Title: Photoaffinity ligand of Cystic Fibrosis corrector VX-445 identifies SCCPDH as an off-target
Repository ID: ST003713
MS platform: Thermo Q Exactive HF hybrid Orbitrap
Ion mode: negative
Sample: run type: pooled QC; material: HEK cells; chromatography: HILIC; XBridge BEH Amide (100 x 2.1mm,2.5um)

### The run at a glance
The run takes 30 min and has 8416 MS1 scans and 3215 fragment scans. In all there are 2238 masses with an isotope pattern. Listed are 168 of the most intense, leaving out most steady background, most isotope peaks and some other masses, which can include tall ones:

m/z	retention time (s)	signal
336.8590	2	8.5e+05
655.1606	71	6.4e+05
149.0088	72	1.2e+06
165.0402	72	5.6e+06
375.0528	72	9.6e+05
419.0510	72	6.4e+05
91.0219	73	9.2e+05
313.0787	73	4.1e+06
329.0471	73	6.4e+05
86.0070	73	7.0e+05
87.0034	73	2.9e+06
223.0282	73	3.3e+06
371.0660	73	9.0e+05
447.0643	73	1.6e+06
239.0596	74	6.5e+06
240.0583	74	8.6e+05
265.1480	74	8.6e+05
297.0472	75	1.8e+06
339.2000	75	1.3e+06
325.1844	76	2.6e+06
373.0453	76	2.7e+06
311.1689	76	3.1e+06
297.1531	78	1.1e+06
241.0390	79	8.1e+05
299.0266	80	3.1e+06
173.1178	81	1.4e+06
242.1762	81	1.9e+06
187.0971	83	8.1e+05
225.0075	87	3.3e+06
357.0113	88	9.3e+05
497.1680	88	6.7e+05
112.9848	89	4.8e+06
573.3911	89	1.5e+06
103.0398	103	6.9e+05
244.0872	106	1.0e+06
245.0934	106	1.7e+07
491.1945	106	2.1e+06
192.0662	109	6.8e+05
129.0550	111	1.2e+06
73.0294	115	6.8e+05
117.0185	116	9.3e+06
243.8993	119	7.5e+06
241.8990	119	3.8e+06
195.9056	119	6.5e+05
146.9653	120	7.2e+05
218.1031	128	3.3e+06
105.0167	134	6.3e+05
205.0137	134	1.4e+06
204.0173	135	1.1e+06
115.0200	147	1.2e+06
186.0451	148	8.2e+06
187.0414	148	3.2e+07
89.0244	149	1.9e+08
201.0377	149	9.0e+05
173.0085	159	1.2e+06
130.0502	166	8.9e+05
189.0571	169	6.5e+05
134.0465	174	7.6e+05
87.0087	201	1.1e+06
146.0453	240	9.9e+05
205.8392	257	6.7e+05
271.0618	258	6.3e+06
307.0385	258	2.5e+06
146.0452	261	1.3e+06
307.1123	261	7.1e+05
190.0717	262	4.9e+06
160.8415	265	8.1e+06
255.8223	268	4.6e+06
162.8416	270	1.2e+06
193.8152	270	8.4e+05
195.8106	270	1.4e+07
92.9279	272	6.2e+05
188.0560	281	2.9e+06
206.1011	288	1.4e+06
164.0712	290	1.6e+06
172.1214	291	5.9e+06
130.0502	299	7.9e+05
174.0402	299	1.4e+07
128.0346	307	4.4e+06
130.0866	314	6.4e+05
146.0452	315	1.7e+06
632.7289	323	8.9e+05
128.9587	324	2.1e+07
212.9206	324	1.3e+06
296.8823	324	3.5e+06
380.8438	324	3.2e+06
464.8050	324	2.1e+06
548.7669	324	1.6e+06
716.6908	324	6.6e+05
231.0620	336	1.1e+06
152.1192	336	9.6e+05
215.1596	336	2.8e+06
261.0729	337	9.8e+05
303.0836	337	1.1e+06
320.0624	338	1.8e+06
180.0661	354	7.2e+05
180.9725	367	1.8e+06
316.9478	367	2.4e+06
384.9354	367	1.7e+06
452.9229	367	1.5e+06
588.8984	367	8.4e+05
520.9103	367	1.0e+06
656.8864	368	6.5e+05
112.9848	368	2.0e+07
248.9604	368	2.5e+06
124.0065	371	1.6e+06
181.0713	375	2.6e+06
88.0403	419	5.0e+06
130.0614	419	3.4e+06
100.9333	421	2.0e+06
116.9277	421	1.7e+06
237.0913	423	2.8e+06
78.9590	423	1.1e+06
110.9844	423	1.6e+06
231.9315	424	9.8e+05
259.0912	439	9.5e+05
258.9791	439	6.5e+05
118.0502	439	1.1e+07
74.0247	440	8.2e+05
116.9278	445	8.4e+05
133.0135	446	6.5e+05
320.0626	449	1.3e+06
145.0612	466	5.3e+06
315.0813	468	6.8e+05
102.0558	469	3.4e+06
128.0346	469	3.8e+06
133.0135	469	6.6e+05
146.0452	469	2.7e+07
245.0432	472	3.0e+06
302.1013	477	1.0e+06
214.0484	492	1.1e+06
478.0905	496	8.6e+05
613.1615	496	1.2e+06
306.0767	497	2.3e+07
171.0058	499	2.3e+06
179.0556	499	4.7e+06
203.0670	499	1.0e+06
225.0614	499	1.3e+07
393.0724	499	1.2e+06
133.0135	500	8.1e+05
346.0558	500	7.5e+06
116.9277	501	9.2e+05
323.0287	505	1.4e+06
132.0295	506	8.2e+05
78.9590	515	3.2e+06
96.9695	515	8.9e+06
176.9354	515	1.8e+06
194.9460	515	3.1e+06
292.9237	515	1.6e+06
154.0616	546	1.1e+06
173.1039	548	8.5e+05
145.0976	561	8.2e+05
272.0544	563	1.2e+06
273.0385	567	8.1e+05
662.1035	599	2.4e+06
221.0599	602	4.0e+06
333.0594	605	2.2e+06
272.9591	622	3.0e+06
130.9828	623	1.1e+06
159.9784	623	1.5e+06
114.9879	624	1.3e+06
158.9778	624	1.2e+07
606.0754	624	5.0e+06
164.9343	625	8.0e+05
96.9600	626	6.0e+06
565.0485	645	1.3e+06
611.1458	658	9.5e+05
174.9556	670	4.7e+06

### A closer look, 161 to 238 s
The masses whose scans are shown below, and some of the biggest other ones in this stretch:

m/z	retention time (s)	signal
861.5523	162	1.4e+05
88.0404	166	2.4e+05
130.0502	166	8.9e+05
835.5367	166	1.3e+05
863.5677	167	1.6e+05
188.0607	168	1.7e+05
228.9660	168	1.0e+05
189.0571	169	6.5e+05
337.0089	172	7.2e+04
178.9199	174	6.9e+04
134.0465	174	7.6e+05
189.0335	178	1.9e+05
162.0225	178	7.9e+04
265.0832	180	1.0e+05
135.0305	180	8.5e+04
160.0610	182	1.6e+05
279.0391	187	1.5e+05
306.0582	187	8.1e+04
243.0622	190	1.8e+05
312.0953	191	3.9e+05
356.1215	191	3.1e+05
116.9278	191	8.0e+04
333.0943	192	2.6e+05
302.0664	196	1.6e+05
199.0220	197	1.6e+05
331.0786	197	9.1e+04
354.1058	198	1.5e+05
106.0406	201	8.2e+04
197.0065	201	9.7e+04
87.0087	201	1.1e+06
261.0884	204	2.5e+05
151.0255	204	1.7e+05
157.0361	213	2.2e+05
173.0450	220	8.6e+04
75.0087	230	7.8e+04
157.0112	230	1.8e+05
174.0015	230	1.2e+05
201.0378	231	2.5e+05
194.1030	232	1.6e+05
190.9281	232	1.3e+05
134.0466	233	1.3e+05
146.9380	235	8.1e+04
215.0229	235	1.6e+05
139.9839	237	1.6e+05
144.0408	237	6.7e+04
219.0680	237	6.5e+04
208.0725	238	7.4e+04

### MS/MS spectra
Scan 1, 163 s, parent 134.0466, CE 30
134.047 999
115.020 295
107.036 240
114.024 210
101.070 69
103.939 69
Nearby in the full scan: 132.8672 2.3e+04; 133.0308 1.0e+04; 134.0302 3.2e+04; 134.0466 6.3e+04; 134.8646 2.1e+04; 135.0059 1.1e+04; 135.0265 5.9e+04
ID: Best ion formula, uncertain: C5H4N5-.

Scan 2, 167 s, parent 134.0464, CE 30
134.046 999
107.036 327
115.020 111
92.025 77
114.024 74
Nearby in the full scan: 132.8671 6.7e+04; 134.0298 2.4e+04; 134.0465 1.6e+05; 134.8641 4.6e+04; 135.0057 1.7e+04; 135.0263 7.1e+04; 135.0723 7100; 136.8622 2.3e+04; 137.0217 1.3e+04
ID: Ion formula C5H4N5-; adduct and structure open.
Peak formulas, by exact mass:
  m/z 92.025 C4H2N3-
  m/z 107.036 C4H3N4-
  m/z 134.046 precursor

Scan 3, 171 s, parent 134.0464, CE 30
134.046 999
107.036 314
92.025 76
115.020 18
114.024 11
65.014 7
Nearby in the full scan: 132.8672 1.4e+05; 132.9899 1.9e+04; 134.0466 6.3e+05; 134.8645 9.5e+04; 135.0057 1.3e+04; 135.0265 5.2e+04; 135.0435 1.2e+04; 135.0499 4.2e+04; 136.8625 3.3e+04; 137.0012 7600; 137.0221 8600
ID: [M-H]- of C5H5N5; best candidate, uncertain: Adenine, Nc1nc[nH]c2ncnc1-2. A better scan would help confirm this.
Peak formulas, by exact mass:
  m/z 92.025 C4H2N3-
  m/z 107.036 C4H3N4-
  m/z 134.046 precursor
Ranked candidates for C5H5N5 [M-H]-:
  Adenine, Nc1nc[nH]c2ncnc1-2: 0.67
  1,6-dihydroimidazo[4,5-e][1,2,4]triazepine, C1=NNC=Nc2nc[nH]c21: 0.05
  1H-Pyrazolo[3,4-d]pyrimidin-4-amine, Nc1ncnc2[nH]ncc12: 0.04
  none of these: 0.24

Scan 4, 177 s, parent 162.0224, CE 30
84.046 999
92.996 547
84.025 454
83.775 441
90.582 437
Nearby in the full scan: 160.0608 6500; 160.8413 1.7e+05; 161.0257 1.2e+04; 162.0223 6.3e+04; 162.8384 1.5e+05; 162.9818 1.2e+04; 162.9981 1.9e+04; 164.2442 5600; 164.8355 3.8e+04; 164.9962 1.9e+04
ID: C5H8NO3S-; most likely C5H9NO3S as [M-H]-. No structure assigned.

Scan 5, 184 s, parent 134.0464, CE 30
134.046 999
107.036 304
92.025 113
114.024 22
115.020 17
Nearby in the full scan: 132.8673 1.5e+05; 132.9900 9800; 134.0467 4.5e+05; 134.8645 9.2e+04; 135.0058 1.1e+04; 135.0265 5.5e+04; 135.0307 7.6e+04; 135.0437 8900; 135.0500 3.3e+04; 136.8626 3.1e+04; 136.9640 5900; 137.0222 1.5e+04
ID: [M-H]- of C5H5N5, probably Adenine, Nc1nc[nH]c2ncnc1-2.
Peak formulas, by exact mass:
  m/z 92.025 C4H2N3-
  m/z 107.036 C4H3N4-
  m/z 134.046 precursor
Ranked candidates for C5H5N5 [M-H]-:
  Adenine, Nc1nc[nH]c2ncnc1-2: 0.72
  1H-Pyrazolo[3,4-d]pyrimidin-4-amine, Nc1ncnc2[nH]ncc12: 0.07
  none of these: 0.21

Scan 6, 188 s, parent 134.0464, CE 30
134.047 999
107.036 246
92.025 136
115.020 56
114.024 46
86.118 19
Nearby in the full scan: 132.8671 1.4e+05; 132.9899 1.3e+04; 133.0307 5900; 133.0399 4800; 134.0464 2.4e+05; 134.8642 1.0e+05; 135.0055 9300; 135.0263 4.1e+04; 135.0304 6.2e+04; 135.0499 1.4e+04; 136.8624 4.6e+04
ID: [M-H]- of C5H5N5: Adenine, Nc1nc[nH]c2ncnc1-2.
Peak formulas, by exact mass:
  m/z 92.025 C4H2N3-
  m/z 107.036 C4H3N4-
  m/z 134.047 precursor
Ranked candidates for C5H5N5 [M-H]-:
  Adenine, Nc1nc[nH]c2ncnc1-2: 0.91
  none of these: 0.09

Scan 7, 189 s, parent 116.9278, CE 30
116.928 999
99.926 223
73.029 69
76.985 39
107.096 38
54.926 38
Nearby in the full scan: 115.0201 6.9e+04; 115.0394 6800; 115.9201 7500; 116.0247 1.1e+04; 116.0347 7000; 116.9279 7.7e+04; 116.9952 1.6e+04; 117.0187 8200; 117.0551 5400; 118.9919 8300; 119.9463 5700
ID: Likely inorganic or metal-containing ion.

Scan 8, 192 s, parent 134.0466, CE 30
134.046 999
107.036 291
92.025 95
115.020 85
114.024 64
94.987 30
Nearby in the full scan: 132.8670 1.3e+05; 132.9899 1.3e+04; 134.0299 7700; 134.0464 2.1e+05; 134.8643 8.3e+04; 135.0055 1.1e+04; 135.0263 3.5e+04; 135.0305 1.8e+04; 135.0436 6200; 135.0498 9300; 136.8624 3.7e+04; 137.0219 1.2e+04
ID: [M-H]- of C5H5N5, probably Adenine, Nc1nc[nH]c2ncnc1-2.
Peak formulas, by exact mass:
  m/z 92.025 C4H2N3-
  m/z 107.036 C4H3N4-
  m/z 134.046 precursor
Ranked candidates for C5H5N5 [M-H]-:
  Adenine, Nc1nc[nH]c2ncnc1-2: 0.77
  1H-Pyrazolo[3,4-d]pyrimidin-4-amine, Nc1ncnc2[nH]ncc12: 0.04
  none of these: 0.19

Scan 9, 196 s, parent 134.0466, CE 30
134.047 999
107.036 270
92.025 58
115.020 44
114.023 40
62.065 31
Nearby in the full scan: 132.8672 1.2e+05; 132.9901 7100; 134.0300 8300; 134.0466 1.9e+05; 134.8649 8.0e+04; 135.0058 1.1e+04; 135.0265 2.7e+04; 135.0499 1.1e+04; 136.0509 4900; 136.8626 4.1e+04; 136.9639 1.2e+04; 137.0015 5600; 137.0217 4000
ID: [M-H]- of C5H5N5, probably Adenine, Nc1nc[nH]c2ncnc1-2.
Peak formulas, by exact mass:
  m/z 92.025 C4H2N3-
  m/z 107.036 C4H3N4-
  m/z 134.047 precursor
Ranked candidates for C5H5N5 [M-H]-:
  Adenine, Nc1nc[nH]c2ncnc1-2: 0.90
  none of these: 0.10

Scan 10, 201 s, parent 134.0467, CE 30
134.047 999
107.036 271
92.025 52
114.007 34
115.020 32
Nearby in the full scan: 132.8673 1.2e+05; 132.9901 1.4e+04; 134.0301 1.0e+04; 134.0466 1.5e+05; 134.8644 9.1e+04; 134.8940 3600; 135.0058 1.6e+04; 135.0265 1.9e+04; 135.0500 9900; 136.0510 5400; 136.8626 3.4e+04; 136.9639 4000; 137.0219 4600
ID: [M-H]- of C5H5N5, probably Adenine, Nc1nc[nH]c2ncnc1-2.
Peak formulas, by exact mass:
  m/z 92.025 C4H2N3-
  m/z 107.036 C4H3N4-
  m/z 134.047 precursor
Ranked candidates for C5H5N5 [M-H]-:
  Adenine, Nc1nc[nH]c2ncnc1-2: 0.72
  1,6-dihydroimidazo[4,5-e][1,2,4]triazepine, C1=NNC=Nc2nc[nH]c21: 0.04
  1H-Pyrazolo[3,4-d]pyrimidin-4-amine, Nc1ncnc2[nH]ncc12: 0.04
  none of these: 0.20

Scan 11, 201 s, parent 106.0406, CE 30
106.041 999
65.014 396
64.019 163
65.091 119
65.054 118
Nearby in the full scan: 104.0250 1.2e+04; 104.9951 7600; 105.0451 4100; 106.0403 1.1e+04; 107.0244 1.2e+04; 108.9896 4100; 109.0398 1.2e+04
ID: C5H4N3-; most likely C5H5N3 as [M-H]-. No structure assigned.
Peak formulas, by exact mass:
  m/z 64.019 C4H2N-
  m/z 65.014 C3HN2-
  m/z 106.041 precursor
Ranked candidates for C5H5N3 [M-H]-:
  5H-imidazo[1,2-b]pyrazole, c1cn2[nH]ccc2n1: 0.14
  5-methyl-1H-pyrazole-3-carbonitrile, Cc1cc(C#N)n[nH]1: 0.04
  none of these: 0.82

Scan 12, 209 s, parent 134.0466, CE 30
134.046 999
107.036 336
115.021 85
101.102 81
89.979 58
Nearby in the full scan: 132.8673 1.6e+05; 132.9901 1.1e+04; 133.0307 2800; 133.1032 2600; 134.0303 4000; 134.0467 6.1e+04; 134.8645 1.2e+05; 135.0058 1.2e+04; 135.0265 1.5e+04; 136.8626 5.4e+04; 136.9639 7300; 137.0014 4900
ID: C5H4N5-; most likely C5H5N5 as [M-H]-. No structure assigned.
Peak formulas, by exact mass:
  m/z 107.036 C4H3N4-
  m/z 134.046 precursor
Ranked candidates for C5H5N5 [M-H]-:
  Adenine, Nc1nc[nH]c2ncnc1-2: 0.48
  1H-Pyrazolo[3,4-d]pyrimidin-4-amine, Nc1ncnc2[nH]ncc12: 0.04
  none of these: 0.48

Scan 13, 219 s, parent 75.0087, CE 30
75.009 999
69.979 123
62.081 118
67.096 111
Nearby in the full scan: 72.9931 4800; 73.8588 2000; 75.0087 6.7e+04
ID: Ion formula C2H3O3-; adduct and structure open.

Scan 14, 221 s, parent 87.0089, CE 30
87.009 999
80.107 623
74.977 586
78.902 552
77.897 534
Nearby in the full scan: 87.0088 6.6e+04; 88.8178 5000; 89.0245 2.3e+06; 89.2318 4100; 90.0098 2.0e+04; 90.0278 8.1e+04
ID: Best ion formula, uncertain: C3H3O3-. Much of the strong signal is not assigned to this ion.

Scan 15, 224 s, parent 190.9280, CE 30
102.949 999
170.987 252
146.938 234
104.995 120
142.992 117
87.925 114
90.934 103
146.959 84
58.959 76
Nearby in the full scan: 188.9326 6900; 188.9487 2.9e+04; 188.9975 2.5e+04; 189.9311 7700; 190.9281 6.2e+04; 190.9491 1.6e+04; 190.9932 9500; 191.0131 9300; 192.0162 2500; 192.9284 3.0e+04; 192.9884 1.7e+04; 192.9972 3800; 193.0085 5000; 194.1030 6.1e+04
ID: Likely inorganic or metal-containing ion.

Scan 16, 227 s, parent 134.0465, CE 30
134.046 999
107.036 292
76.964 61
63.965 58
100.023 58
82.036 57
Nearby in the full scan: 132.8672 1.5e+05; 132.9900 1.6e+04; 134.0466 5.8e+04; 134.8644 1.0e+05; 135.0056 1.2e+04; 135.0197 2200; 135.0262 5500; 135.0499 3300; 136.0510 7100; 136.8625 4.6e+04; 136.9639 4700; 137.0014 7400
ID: C5H4N5-; most likely C5H5N5 as [M-H]-. No structure assigned.
Peak formulas, by exact mass:
  m/z 107.036 C4H3N4-
  m/z 134.046 precursor
Ranked candidates for C5H5N5 [M-H]-:
  Adenine, Nc1nc[nH]c2ncnc1-2: 0.48
  1H-Pyrazolo[3,4-d]pyrimidin-4-amine, Nc1ncnc2[nH]ncc12: 0.03
  none of these: 0.49

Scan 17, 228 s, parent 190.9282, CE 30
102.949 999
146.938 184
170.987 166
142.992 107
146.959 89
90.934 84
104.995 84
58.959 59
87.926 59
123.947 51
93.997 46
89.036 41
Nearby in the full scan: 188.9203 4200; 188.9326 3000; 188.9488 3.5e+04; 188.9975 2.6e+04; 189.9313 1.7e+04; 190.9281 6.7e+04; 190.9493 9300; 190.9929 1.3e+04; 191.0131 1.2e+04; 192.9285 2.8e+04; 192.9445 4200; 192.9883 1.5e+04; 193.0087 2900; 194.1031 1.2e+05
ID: Likely inorganic or metal-containing ion.

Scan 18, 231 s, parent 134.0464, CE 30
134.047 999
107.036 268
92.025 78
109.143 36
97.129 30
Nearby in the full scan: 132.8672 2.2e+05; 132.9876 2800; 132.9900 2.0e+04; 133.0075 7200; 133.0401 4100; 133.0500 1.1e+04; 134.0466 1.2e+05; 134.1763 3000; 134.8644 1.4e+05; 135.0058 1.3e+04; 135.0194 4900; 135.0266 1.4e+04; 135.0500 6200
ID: [M-H]- of C5H5N5, probably Adenine, Nc1nc[nH]c2ncnc1-2.
Peak formulas, by exact mass:
  m/z 92.025 C4H2N3-
  m/z 107.036 C4H3N4-
  m/z 134.047 precursor
Ranked candidates for C5H5N5 [M-H]-:
  Adenine, Nc1nc[nH]c2ncnc1-2: 0.90
  none of these: 0.10

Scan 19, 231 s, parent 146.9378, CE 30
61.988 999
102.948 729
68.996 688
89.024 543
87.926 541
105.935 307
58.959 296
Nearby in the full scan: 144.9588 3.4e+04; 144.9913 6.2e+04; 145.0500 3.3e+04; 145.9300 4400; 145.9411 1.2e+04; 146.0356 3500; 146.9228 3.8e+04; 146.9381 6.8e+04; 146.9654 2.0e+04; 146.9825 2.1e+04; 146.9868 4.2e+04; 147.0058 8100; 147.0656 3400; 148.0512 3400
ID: Likely inorganic or metal-containing ion. A better scan would help confirm this. The spectrum may be mixed.

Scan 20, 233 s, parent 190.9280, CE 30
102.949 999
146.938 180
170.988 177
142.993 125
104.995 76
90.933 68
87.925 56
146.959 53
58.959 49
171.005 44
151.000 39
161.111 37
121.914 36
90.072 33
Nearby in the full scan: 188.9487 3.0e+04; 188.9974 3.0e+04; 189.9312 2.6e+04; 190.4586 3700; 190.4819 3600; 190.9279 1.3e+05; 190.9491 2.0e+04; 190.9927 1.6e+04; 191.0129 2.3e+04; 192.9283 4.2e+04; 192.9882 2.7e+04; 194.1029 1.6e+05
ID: Likely inorganic or metal-containing ion.

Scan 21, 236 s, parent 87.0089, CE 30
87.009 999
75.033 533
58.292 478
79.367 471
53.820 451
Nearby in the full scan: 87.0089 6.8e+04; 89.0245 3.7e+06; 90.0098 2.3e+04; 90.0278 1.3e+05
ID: Best ion formula, uncertain: C3H3O3-. A better scan would help confirm this. Much of the strong signal is not assigned to this ion.

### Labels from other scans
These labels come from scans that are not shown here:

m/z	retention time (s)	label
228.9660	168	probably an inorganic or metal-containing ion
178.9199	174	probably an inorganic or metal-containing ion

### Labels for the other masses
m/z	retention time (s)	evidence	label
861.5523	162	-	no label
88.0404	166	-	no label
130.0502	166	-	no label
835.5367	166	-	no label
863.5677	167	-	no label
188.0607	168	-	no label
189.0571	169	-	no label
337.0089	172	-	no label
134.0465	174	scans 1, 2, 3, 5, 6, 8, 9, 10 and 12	likely Adenine, C5H5N5 [M-H]-
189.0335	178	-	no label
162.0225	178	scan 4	probably C5H9NO3S [M-H]-
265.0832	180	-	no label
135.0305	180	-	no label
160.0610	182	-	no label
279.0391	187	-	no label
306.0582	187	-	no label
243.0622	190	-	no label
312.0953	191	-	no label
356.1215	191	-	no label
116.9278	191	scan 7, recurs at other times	probably an inorganic or metal-containing ion (perhaps background, or a peak's tail)
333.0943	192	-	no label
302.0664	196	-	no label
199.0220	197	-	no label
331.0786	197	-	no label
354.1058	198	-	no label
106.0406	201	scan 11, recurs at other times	probably C5H5N3 [M-H]- (perhaps background, or a peak's tail)
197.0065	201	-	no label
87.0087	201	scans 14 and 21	tentatively C3H3O3- (the spectrum may be mixed)
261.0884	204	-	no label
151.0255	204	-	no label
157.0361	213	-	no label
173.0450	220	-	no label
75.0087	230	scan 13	probably C2H3O3-
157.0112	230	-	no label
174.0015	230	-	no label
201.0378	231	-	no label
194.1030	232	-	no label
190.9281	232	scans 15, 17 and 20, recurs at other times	probably an inorganic or metal-containing ion (perhaps background, or a peak's tail)
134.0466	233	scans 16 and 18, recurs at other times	likely Adenine, C5H5N5 [M-H]- (perhaps background, or a peak's tail)
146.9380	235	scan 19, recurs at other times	probably an inorganic or metal-containing ion (perhaps background, or a peak's tail)
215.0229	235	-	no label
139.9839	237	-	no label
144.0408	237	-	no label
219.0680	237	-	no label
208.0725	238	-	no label